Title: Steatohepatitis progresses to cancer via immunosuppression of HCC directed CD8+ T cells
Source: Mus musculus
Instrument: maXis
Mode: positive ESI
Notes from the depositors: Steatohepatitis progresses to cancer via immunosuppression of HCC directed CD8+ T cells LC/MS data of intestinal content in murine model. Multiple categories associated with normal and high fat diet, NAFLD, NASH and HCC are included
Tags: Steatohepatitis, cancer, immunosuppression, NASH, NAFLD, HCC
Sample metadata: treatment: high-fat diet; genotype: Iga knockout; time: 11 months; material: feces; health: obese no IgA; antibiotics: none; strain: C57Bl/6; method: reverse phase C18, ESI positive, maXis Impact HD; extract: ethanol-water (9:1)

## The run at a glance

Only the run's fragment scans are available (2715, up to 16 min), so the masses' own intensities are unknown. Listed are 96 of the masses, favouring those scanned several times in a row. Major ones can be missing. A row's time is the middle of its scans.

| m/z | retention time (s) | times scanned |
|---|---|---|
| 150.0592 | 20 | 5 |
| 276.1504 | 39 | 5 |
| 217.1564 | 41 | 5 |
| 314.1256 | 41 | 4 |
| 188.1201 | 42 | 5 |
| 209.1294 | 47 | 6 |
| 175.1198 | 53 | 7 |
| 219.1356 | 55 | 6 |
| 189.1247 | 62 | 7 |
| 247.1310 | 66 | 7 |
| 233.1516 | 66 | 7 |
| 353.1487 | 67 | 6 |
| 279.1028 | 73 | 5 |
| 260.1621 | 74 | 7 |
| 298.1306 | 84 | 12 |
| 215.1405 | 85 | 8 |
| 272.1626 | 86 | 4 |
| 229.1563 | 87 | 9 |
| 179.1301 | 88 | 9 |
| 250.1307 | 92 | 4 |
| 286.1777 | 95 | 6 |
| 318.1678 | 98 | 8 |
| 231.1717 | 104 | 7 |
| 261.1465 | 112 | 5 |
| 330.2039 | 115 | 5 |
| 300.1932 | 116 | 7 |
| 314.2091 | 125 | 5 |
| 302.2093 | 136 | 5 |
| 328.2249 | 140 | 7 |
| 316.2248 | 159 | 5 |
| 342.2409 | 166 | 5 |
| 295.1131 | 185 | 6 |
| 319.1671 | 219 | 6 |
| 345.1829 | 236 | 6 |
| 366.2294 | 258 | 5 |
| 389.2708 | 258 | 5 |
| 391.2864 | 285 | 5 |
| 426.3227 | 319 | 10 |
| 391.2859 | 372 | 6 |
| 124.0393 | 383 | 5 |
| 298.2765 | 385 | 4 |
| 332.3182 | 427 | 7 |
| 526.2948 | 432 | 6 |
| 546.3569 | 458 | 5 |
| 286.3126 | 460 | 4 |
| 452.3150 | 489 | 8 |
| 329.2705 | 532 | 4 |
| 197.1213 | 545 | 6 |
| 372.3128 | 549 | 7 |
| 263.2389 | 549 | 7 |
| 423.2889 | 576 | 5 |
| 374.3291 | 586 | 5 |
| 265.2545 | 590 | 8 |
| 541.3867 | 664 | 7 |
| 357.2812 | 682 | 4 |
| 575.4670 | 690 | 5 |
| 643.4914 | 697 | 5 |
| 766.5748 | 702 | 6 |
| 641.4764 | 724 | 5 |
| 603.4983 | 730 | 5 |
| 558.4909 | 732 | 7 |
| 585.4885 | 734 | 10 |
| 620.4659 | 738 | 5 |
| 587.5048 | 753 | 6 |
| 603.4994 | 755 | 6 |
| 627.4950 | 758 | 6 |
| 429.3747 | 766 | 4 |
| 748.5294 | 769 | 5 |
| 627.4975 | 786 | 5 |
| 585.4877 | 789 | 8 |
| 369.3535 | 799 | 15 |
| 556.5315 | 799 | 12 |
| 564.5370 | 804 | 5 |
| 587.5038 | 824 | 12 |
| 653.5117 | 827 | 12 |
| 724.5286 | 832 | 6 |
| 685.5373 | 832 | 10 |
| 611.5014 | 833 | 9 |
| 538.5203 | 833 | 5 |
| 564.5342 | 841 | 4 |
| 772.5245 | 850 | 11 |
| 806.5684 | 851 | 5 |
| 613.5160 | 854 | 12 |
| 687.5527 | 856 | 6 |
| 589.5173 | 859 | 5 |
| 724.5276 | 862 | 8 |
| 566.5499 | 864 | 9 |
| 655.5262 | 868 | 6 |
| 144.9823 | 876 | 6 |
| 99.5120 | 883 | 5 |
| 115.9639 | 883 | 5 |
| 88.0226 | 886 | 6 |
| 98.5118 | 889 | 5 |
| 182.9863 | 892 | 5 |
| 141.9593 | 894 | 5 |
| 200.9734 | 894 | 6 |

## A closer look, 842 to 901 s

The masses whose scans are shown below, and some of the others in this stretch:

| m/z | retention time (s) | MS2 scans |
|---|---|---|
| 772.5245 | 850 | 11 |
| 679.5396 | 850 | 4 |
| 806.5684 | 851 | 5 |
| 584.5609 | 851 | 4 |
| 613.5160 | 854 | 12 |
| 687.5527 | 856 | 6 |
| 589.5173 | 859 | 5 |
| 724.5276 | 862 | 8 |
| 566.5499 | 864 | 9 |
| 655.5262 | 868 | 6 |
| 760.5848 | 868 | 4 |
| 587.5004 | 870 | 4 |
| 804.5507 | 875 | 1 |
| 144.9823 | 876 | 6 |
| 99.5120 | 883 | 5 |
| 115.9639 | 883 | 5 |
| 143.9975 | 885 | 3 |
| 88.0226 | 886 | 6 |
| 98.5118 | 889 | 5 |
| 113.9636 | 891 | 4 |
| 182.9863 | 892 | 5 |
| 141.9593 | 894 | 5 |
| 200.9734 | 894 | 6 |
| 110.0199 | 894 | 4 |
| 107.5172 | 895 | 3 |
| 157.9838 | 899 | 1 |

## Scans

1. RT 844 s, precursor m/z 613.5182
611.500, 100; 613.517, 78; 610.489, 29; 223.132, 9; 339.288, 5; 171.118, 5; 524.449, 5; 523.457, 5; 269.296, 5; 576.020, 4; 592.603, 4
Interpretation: Best ion formula, uncertain: C40H69O4+. This scan alone may not settle the call.

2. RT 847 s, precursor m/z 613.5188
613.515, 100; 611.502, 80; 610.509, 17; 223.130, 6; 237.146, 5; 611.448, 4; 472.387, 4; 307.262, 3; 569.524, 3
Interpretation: Best ion formula, uncertain: C40H69O4+. This scan alone may not settle the call.

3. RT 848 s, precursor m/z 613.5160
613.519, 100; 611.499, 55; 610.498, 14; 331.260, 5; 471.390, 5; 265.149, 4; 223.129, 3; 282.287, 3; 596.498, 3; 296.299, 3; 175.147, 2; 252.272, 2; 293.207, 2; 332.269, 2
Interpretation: Best ion formula, uncertain: C40H69O4+. This scan alone may not settle the call.

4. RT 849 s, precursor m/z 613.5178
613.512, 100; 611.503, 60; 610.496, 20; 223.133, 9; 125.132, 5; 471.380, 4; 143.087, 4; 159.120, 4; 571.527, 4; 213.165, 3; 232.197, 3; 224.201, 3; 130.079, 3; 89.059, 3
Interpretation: Low-mass fragments fit 143.087 C11H11+, 125.132 C9H17+. Tentative formulas, best first: C35H69N2O6+ 0.12.

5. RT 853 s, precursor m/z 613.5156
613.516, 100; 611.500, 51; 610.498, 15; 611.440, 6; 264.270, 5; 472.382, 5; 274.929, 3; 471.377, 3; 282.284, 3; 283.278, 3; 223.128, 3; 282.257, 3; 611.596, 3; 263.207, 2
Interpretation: Best ion formula, uncertain: C40H69O4+. This scan alone may not settle the call.

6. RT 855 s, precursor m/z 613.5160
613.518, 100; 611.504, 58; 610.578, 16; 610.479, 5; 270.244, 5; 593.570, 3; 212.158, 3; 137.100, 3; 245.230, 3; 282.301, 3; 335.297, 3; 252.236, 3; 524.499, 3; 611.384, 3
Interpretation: Best ion formula, uncertain: C40H69O4+. This scan alone may not settle the call.

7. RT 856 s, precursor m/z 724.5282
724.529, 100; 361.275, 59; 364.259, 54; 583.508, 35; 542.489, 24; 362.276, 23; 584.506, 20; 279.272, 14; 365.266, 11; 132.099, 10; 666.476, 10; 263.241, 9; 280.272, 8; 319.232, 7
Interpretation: Precursor loses C2H8NO4P to 583.508. Fragment formulas: 583.508 C39H67O3+, 364.259 C18H39NO4P+, 361.275 C23H37O3+. Probably PE O-36:5, C41H74NO7P, as [M+H]+.

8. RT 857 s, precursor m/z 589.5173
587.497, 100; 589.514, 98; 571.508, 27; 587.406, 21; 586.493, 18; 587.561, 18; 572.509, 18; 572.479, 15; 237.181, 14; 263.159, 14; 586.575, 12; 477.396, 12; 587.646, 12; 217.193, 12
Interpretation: Precursor loses H2O to 571.508. Best ion formula, uncertain: C38H69O4+. This scan alone may not settle the call.

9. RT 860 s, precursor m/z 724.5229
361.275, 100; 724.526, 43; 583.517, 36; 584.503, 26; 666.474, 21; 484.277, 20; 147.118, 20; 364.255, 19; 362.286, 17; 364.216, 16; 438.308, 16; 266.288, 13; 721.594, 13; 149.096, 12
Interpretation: Best ion formula, uncertain: C41H75NO7P+. This scan alone may not settle the call.

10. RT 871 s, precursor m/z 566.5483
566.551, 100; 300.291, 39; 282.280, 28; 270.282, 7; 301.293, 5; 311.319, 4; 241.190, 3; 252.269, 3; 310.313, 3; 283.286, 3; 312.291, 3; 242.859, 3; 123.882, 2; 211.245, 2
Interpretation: Composition C36H72NO3+; not identified further.

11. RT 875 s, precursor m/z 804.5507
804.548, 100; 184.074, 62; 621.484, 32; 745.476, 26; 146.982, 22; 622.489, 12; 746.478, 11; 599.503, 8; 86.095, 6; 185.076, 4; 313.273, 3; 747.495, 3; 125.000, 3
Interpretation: Composition C44H80NNaO8P+; not identified further. Class: Glycerophospholipids.

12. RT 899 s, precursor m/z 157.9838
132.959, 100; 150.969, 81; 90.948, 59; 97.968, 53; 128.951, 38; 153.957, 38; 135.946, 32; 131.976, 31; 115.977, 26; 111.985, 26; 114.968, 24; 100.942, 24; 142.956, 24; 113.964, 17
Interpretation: Reads as inorganic or metal-containing ion.

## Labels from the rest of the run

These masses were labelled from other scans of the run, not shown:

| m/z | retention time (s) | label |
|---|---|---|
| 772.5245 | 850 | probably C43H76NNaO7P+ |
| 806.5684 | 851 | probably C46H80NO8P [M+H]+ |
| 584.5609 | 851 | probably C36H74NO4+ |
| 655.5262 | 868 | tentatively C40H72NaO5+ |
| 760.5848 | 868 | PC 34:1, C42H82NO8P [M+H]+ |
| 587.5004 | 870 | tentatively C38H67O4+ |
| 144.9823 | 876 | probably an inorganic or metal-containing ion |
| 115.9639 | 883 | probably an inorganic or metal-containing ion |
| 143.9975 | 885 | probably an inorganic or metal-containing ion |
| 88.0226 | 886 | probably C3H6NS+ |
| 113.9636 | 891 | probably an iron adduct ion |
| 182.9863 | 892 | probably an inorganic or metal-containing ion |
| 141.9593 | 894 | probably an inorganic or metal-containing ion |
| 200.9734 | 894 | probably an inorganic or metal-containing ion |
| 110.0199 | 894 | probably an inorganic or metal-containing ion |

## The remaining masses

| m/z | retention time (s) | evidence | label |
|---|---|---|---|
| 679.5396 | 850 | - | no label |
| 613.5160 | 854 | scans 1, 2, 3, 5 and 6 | tentatively C40H69O4+ |
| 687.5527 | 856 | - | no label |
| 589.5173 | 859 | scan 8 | tentatively C38H69O4+ |
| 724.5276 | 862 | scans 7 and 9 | likely PE O-36:5, C41H74NO7P [M+H]+ |
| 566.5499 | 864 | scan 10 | C36H72NO3+ |
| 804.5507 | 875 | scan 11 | C44H80NNaO8P+ |
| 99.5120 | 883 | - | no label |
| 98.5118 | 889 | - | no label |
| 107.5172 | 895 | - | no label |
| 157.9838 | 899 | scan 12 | probably an inorganic or metal-containing ion |